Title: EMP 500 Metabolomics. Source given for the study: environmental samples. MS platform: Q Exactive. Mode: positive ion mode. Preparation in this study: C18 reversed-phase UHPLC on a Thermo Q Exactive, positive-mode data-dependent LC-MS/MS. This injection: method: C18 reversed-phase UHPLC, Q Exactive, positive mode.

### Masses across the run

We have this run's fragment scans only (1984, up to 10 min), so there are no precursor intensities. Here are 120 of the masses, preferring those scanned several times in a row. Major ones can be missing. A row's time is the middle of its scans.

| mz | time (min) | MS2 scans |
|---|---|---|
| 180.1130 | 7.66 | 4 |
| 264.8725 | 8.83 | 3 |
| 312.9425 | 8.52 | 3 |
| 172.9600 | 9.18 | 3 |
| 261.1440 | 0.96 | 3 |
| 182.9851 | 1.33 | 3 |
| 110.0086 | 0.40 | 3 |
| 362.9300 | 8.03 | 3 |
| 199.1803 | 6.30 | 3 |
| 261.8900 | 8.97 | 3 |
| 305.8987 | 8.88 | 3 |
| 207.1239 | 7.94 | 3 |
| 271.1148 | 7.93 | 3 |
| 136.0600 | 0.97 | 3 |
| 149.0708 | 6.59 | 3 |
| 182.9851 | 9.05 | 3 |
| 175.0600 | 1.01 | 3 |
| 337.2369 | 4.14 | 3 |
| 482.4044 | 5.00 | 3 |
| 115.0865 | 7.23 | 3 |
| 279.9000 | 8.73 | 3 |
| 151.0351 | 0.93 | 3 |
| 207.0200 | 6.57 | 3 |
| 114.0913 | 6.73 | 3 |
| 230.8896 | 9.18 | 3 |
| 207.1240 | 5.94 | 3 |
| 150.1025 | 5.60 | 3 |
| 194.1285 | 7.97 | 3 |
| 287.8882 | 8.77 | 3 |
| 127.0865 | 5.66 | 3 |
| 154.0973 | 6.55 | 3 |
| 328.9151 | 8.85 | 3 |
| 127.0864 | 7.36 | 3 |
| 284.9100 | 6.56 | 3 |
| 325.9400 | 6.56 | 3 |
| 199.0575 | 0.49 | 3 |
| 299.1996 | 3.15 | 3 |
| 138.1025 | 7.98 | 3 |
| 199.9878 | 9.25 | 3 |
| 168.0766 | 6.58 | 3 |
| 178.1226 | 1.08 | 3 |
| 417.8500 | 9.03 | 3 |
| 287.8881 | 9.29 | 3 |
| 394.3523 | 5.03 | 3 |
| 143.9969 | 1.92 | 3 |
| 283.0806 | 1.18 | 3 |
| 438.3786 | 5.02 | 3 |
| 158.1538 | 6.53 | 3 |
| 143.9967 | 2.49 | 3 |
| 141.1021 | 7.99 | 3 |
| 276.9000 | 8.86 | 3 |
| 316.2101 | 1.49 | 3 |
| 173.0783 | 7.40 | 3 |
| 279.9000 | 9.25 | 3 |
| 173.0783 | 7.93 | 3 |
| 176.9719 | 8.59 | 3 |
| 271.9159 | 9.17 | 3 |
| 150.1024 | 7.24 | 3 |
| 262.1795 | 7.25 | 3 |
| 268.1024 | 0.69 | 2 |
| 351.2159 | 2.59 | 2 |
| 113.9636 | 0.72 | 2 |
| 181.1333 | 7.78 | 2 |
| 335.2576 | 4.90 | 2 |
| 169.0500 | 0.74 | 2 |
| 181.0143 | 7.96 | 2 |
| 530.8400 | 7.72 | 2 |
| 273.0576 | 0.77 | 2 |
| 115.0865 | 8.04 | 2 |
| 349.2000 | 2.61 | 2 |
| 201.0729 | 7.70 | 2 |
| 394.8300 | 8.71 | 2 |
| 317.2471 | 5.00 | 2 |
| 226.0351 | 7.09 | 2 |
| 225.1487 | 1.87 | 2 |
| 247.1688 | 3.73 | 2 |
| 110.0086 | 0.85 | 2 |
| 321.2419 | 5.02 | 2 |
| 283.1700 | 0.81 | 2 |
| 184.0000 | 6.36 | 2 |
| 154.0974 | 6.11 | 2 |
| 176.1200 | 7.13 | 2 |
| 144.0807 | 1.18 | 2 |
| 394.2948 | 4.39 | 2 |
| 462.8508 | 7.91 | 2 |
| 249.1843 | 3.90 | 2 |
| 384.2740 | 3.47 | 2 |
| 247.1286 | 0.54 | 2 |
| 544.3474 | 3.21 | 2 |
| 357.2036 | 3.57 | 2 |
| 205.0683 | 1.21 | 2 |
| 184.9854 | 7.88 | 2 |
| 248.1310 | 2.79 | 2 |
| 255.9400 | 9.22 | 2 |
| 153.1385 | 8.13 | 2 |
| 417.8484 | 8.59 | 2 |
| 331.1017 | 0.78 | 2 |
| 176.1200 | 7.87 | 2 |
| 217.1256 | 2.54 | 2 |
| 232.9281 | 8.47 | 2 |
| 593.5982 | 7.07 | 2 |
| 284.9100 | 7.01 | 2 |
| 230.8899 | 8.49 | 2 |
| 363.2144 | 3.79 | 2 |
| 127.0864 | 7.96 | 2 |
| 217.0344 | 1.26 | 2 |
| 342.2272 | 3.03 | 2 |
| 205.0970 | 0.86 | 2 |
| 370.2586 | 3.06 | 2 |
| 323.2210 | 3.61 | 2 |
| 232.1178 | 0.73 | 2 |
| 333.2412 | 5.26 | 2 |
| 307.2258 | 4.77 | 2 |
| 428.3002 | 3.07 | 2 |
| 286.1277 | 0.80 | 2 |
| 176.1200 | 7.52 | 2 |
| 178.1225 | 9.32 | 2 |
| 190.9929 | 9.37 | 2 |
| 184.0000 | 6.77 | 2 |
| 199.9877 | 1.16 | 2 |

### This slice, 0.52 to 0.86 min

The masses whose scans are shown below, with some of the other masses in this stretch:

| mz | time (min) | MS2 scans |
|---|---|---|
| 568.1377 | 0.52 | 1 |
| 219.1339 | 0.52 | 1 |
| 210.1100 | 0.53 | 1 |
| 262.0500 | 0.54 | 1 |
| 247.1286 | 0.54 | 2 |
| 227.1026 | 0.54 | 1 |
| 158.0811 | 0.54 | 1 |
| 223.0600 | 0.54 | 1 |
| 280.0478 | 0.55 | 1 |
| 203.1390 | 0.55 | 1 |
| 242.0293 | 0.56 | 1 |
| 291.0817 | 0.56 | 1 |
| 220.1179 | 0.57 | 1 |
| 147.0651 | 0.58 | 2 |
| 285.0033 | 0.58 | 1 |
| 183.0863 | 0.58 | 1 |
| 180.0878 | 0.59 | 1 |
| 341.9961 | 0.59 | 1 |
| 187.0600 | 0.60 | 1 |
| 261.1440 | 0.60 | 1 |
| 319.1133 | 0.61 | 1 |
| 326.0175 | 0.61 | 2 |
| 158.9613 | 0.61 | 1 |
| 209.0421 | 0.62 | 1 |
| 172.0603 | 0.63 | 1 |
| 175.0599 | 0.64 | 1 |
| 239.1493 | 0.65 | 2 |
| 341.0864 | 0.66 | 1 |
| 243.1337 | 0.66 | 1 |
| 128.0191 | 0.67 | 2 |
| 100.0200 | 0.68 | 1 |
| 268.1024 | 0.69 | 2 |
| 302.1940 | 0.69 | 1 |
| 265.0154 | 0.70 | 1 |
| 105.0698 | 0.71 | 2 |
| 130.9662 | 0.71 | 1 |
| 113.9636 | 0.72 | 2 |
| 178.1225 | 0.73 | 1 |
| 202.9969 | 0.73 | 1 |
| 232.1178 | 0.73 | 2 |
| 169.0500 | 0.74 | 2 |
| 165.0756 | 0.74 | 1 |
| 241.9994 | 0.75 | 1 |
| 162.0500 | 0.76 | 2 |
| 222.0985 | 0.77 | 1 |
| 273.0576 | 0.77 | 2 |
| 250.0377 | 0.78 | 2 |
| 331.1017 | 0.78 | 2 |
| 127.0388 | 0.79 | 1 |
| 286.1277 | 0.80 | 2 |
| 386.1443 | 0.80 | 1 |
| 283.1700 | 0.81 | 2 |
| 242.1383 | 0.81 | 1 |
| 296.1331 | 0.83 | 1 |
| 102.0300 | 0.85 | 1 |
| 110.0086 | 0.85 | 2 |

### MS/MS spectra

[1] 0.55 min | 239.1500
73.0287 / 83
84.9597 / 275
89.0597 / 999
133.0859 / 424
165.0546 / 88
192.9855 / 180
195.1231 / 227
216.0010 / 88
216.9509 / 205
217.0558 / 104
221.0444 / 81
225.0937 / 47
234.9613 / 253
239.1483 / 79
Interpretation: [M+H]+ of C10H22O6; probably pentaethylene glycol, OCCOCCOCCOCCOCCO or a near isomer. Confidence 0.79. Class: Organooxygen compounds.
Candidates for C10H22O6 [M+H]+, with the chance of each: pentaethylene glycol, OCCOCCOCCOCCOCCO (0.42); none of these (0.58)
Fragment ions: 73.0287 C3H5O2+; 89.0597 C4H9O2+; 133.0859 C6H13O3+; 195.1231 C8H19O5+; 239.1483 precursor

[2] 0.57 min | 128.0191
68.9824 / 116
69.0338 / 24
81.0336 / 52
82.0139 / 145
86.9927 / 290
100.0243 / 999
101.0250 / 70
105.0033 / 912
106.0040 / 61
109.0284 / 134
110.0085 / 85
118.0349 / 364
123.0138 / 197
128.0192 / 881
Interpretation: Reads as magnesium adduct ion (MgC3H6NO3+). Confidence 0.73.

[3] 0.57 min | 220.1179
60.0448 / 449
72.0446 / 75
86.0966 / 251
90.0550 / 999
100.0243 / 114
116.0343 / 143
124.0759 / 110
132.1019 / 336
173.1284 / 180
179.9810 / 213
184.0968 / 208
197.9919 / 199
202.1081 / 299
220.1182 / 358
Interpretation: Formula C9H17NO5, ion [M+H]+. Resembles pantothenic acid (OC(C(=O)NCCC(=O)O)C(C)(C)CO) but not peak for peak; possibly an isomer.
Fragment ions: 72.0446 C3H6NO+; 86.0966 C5H12N+; 90.0550 C3H8NO2+; 116.0343 C4H6NO3+; 124.0759 C7H10NO+; 184.0968 C9H14NO3+; 202.1081 C9H16NO4+; 220.1182 precursor

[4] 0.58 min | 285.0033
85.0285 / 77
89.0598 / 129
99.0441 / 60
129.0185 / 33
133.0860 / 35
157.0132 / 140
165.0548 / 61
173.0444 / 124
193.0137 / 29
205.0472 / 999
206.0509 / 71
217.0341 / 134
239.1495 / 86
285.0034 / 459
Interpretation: Precursor loses SO3 to 205.0472. Ranked ion formulas (unconfirmed): C9H10NaO7S+ 0.27. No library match.

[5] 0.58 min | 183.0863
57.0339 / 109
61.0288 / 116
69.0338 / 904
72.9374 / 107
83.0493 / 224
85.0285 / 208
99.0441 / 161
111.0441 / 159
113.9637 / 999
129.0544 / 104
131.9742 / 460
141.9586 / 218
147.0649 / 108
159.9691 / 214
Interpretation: C6H15O6+; most likely C6H14O6 as [M+H]+. No structure assigned. Confidence 0.99.
Candidates for C6H14O6 [M+H]+, with the chance of each: Mannitol, OCC(O)C(O)C(O)C(O)CO (0.40); none of these (0.60)
Fragment ions: 57.0339 C3H5O+; 61.0288 C2H5O2+; 69.0338 C4H5O+; 83.0493 C5H7O+; 85.0285 C4H5O2+; 99.0441 C5H7O2+; 111.0441 C6H7O2+; 129.0544 C6H9O3+; 147.0649 C6H11O4+

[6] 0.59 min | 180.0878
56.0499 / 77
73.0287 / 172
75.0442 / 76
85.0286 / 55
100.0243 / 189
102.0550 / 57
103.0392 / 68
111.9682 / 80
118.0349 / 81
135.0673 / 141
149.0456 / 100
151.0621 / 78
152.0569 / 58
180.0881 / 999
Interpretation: Tentative composition C7H10N5O+. This scan alone may not settle the call.

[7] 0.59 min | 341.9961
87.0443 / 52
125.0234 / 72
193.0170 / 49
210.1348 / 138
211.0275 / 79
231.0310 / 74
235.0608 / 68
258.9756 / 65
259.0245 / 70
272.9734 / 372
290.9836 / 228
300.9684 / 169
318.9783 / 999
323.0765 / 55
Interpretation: Small ions: 125.0234 C6H5O3+, 87.0443 C4H7O2+. Formula: undetermined. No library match.

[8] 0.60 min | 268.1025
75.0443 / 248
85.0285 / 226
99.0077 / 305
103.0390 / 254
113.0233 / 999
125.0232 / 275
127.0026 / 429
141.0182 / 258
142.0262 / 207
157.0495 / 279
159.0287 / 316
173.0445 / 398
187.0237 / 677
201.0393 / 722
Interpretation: C9H18NO8+; most likely C9H14O8 as [M+NH4]+. No structure assigned. Confidence 0.98.
Fragment ions: 75.0443 C3H7O2+; 85.0285 C4H5O2+; 99.0077 C4H3O3+; 103.0390 C4H7O3+; 113.0233 C5H5O3+; 125.0232 C6H5O3+; 127.0026 C5H3O4+; 141.0182 C6H5O4+; 142.0262 C6H6O4+•; 157.0495 C7H9O4+; 159.0287 C6H7O5+; 173.0445 C7H9O5+; 187.0237 C7H7O6+; 201.0393 C8H9O6+

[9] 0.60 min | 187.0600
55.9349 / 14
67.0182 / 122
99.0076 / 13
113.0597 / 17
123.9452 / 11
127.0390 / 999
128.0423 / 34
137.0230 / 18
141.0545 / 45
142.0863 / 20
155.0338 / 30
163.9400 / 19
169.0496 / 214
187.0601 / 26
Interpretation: C8H11O5+; most likely C8H10O5 as [M+H]+. No structure assigned. Confidence 0.93.
Candidates for C8H10O5 [M+H]+, with the chance of each: methyl 2-(3-methoxy-5-oxo-2H-furan-2-yl)acetate, COC(=O)CC1OC(=O)C=C1OC (0.17); Kjellmanianone, COC(=O)C1(O)CC(OC)=CC1=O (0.10); COC(=O)C1CC(OC)=CC(=O)O1 (in silico) (0.04); methyl 2-(4-hydroxy-3-methyl-5-oxo-2H-furan-2-yl)acetate, COC(=O)CC1OC(=O)C(O)=C1C (0.04); none of these (0.65)
Fragment ions: 67.0182 C4H3O+; 127.0390 C6H7O3+; 141.0545 C7H9O3+; 169.0496 C8H9O4+; 187.0601 precursor

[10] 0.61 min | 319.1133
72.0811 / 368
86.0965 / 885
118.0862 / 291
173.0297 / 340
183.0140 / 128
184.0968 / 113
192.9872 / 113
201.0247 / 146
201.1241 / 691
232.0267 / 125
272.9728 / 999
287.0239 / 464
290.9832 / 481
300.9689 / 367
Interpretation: Small ions: 118.0862 C5H12NO2+, 86.0965 C5H12N+, 72.0811 C4H10N+. Possible markers: 86.0965 (leucine or isoleucine immonium). Formula: undetermined. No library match.

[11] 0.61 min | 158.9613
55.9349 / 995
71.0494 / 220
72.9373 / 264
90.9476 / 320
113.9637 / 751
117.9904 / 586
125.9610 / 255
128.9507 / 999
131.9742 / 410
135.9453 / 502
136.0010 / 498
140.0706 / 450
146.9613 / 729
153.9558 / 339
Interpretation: Reads as salt cluster ion. Confidence 0.80.

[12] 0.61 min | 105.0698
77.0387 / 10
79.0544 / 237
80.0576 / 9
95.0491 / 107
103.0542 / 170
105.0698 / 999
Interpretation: Ion formula C8H9+; adduct and structure open.

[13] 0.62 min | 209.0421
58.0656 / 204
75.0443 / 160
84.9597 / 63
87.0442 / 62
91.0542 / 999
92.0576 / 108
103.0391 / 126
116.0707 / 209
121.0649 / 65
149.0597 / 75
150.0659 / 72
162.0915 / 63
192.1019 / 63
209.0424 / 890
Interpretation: Elutes with scan 9, and together they fit one molecule, C8H10O5, as [M+H]+ there and [M+Na]+ here. So this ion is probably C8H10NaO5+.
Fragment ions: 75.0443 C3H7O2+; 87.0442 C4H7O2+; 91.0542 C7H7+; 103.0391 C4H7O3+; 209.0424 precursor

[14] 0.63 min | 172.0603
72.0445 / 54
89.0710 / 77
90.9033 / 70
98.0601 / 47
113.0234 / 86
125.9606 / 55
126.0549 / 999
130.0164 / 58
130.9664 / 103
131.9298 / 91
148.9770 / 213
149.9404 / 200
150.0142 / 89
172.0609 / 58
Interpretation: C7H10NO4+; most likely C7H9NO4 as [M+H]+. No structure assigned. Confidence 0.84.
Fragment ions: 72.0445 C3H6NO+; 98.0601 C5H8NO+; 113.0234 C5H5O3+; 126.0549 C6H8NO2+; 172.0609 precursor

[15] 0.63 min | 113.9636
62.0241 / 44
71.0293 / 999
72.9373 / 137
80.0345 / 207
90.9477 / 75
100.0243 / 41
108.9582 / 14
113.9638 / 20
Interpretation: Reads as iron adduct ion (FeC2H4NO+). This scan alone may not settle the call. Confidence 0.95.

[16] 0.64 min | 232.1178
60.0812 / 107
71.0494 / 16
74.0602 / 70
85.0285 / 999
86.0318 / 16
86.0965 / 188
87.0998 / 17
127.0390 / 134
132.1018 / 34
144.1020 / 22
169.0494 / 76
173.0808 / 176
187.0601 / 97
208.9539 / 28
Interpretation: C10H18NO5+; most likely C10H17NO5 as [M+H]+. No structure assigned. Confidence 0.71.
Fragment ions: 60.0812 C3H10N+; 74.0602 C3H8NO+; 85.0285 C4H5O2+; 86.0965 C5H12N+; 127.0390 C6H7O3+; 169.0494 C8H9O4+; 173.0808 C8H13O4+; 187.0601 C8H11O5+

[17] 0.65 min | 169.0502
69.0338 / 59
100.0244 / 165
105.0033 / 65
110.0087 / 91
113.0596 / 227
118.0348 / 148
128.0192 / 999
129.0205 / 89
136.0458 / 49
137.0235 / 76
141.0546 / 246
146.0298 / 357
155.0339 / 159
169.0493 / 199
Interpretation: Tentative composition C8H9O4+. This scan alone may not settle the call. Much of the strong signal is not assigned to this ion.

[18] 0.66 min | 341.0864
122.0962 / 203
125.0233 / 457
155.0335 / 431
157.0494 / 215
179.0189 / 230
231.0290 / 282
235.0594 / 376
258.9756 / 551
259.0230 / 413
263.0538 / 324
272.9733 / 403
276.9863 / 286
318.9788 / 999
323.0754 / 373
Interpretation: C15H17O9+; most likely C15H16O9 as [M+H]+. No structure assigned. Confidence 0.90.
Fragment ions: 125.0233 C6H5O3+; 155.0335 C7H7O4+; 157.0494 C7H9O4+; 179.0189 C5H7O7+; 231.0290 C12H7O5+; 235.0594 C12H11O5+; 259.0230 C13H7O6+; 263.0538 C13H11O6+; 323.0754 C15H15O8+

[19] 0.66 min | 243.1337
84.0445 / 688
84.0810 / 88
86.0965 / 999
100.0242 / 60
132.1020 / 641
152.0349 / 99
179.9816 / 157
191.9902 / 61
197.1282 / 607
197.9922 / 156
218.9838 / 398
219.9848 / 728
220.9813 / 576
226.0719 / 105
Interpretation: C11H19N2O4+; most likely C11H18N2O4 as [M+H]+. No structure assigned. Confidence 0.81. Class: Carboxylic acids and derivatives.
Candidates for C11H18N2O4 [M+H]+, with the chance of each: Pyroglutamylleucine, CC(C)CC(NC(=O)C1CCC(=O)N1)C(=O)O (0.14); PyroglutamylIsoleucine, CCC(C)C(NC(=O)C1CCC(=O)N1)C(=O)O (0.05); none of these (0.81)
Fragment ions: 84.0445 C4H6NO+; 84.0810 C5H10N+; 86.0965 C5H12N+; 132.1020 C6H14NO2+; 197.1282 C10H17N2O2+

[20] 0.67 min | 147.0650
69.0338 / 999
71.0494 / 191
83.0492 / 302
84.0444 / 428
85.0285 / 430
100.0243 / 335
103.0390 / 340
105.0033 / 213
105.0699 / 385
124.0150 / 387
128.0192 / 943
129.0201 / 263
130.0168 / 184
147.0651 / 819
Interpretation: Ion formula C6H11O4+; adduct and structure open.

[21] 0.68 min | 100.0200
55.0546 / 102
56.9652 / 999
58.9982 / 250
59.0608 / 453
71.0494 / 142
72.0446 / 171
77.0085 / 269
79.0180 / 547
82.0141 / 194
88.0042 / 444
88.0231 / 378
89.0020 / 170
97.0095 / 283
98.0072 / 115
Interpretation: Formula: undetermined. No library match.

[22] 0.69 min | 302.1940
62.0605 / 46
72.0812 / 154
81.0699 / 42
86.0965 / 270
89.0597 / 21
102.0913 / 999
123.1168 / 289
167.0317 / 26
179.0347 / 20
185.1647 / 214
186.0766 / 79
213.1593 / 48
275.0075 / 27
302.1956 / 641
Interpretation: Tentative composition C15H28NO5+. Confidence 0.74.
Candidates for C15H27NO5 [M+H]+, with the chance of each: CC1(C)CC(OC(=O)CCC(=O)O)CC(C)(C)N1CCO (0.18); CCON1C(C)(C)CC(OC(=O)CCC(=O)O)CC1(C)C (0.05); none of these (0.77)
Fragment ions: 62.0605 C2H8NO+; 72.0812 C4H10N+; 81.0699 C6H9+; 86.0965 C5H12N+; 102.0913 C5H12NO+; 123.1168 C9H15+; 186.0766 C8H12NO4+; 302.1956 precursor

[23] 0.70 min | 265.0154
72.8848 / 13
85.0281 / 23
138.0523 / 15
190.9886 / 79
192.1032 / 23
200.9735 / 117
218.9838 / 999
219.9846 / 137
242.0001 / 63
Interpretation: Reads as metal adduct ion. Confidence 0.66.

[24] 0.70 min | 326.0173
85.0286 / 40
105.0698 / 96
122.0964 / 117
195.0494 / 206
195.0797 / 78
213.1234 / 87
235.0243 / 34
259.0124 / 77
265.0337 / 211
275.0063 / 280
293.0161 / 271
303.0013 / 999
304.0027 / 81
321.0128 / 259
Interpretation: Small ions: 122.0964 C8H12N+, 105.0698 C8H9+. Formula: undetermined. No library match.

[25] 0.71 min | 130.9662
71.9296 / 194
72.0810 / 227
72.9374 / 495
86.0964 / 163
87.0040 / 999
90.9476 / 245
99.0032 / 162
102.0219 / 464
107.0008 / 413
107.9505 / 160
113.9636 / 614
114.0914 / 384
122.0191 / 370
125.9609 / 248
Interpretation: Reads as iron adduct ion (FeC2H5NO2+). This scan alone may not settle the call. Confidence 0.95.

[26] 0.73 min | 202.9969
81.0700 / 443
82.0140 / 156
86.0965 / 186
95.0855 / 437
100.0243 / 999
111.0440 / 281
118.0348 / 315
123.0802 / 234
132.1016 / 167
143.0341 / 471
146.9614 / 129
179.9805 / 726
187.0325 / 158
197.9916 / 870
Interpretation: Formula: undetermined. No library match.

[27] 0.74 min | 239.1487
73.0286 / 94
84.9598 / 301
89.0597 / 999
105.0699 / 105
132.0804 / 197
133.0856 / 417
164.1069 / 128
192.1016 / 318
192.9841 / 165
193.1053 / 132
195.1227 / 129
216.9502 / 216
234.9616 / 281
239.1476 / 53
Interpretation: Ion formula C10H23O6+; adduct and structure open. This scan alone may not settle the call.

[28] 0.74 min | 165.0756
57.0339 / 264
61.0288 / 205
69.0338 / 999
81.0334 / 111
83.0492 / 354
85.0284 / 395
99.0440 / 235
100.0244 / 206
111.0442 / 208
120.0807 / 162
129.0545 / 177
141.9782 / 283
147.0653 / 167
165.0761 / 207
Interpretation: Formula C6H14O6, ion [M+H-H2O]+. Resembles Mannitol (OCC(O)C(O)C(O)C(O)CO) but not peak for peak; possibly an isomer. Belongs to Organic oxygen compounds > Organooxygen compounds.
Fragment ions: 57.0339 C3H5O+; 61.0288 C2H5O2+; 69.0338 C4H5O+; 81.0334 C5H5O+; 83.0492 C5H7O+; 85.0284 C4H5O2+; 99.0440 C5H7O2+; 111.0442 C6H7O2+; 129.0545 C6H9O3+; 147.0653 C6H11O4+; 165.0761 precursor

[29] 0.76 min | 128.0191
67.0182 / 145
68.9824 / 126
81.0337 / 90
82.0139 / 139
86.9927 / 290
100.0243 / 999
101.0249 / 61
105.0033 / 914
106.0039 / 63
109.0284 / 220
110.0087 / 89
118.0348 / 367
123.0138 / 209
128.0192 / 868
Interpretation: Reads as magnesium adduct ion (MgC3H6NO3+). Confidence 0.73.

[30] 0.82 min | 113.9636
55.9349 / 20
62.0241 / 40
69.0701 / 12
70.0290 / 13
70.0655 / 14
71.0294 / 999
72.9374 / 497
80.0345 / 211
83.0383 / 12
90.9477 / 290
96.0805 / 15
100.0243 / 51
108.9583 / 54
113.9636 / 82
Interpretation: Reads as iron adduct ion (FeC2H4NO+). This scan alone may not settle the call. Confidence 0.95.

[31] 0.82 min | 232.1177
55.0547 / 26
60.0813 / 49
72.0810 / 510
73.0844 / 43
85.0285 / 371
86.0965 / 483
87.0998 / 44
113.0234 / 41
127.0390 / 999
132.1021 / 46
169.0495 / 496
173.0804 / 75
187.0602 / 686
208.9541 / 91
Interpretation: C10H18NO5+; most likely C10H17NO5 as [M+H]+. No structure assigned. Confidence 0.91. Class: Carboxylic acids and derivatives. This scan alone may not settle the call.
Fragment ions: 60.0813 C3H10N+; 72.0810 C4H10N+; 85.0285 C4H5O2+; 86.0965 C5H12N+; 113.0234 C5H5O3+; 127.0390 C6H7O3+; 132.1021 C6H14NO2+; 169.0495 C8H9O4+; 173.0804 C8H13O4+; 187.0602 C8H11O5+

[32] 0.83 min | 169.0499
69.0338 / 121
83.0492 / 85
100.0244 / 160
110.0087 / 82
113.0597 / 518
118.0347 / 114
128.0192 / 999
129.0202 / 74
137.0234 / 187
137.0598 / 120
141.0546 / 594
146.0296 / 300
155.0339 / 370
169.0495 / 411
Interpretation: Precursor loses CO to 141.0546, CH4O to 137.0234. Small ions: 141.0546 C7H9O3+, 113.0597 C6H9O2+, 83.0492 C5H7O+, 69.0338 C4H5O+. Formula: undetermined. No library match.

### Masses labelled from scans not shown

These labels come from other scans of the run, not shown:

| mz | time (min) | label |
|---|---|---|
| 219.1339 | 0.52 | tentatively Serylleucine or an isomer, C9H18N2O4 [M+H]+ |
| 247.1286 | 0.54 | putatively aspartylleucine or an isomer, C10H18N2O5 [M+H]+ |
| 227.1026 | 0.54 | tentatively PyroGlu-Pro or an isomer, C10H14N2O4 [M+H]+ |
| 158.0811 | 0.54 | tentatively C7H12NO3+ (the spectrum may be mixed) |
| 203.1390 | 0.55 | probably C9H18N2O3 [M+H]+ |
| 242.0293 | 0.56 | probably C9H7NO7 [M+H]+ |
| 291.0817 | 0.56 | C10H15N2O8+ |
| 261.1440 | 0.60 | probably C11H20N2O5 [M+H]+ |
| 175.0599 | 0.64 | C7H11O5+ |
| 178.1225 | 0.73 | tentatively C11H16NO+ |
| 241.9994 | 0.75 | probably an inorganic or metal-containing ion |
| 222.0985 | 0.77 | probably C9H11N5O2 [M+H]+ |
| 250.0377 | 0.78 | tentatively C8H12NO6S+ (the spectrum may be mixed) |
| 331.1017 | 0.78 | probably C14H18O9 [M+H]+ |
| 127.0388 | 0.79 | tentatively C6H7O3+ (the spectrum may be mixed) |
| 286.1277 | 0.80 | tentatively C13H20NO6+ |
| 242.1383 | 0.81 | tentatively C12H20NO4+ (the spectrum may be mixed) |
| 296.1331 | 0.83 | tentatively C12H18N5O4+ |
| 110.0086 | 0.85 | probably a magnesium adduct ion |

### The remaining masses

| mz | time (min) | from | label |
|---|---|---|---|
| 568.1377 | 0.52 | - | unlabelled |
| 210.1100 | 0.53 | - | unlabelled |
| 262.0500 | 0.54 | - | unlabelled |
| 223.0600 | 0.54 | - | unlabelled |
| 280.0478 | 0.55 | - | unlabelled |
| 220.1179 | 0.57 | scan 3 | tentatively pantothenic acid or an isomer, C9H17NO5 [M+H]+ |
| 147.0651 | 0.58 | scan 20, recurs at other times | probably C6H11O4+ (perhaps background, or a peak's tail) |
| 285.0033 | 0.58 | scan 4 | unlabelled |
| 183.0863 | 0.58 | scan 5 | probably C6H14O6 [M+H]+ |
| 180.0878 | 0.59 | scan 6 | tentatively C7H10N5O+ |
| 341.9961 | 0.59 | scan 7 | unlabelled |
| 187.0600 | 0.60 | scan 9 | probably C8H10O5 [M+H]+ |
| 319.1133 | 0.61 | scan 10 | unlabelled |
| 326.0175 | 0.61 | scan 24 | unlabelled |
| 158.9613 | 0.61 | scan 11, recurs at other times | probably a salt cluster ion (perhaps background, or a peak's tail) |
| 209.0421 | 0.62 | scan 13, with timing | probably [M+Na]+ of the molecule that gives 187.0600 (C8H10O5) |
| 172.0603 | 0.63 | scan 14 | probably C7H9NO4 [M+H]+ |
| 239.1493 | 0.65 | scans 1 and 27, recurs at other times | likely pentaethylene glycol or an isomer, C10H22O6 [M+H]+, usually a lab contaminant (perhaps background, or a peak's tail) |
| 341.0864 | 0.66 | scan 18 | probably C15H16O9 [M+H]+ |
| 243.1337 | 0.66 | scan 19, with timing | probably [M+H-H2O]+ of the molecule that gives 261.1440 (C11H20N2O5) |
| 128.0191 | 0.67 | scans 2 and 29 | probably a magnesium adduct ion |
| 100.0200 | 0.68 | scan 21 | unlabelled |
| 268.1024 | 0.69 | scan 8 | probably C9H14O8 [M+NH4]+ |
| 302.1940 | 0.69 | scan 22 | tentatively C15H28NO5+ |
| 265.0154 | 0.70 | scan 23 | probably a metal adduct ion |
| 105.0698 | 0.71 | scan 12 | probably C8H9+ |
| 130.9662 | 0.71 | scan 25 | probably an iron adduct ion |
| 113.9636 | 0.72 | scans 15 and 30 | probably an iron adduct ion |
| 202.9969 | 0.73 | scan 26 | unlabelled |
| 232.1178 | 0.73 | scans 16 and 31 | probably C10H17NO5 [M+H]+ |
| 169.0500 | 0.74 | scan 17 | tentatively C8H9O4+ (the spectrum may be mixed) |
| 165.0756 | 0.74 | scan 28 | tentatively Mannitol or an isomer, C6H14O6 [M+H-H2O]+ |
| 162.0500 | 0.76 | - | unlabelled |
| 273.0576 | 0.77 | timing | probably [M+Na]+ of the molecule that gives 268.1024 (C9H14O8) |
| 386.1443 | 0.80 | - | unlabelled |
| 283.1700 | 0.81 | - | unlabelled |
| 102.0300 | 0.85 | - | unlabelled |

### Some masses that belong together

- At 0.60 min, 2 masses probably come from one molecule, C8H10O5: 187.0600 [M+H]+ and 209.0421 [M+Na]+.
- At 0.60 min, 2 masses probably come from one molecule, C11H20N2O5: 261.1440 [M+H]+ and 243.1337 [M+H-H2O]+.
- At 0.69 min, 2 masses probably come from one molecule, C9H14O8: 268.1024 [M+NH4]+ and 273.0576 [M+Na]+.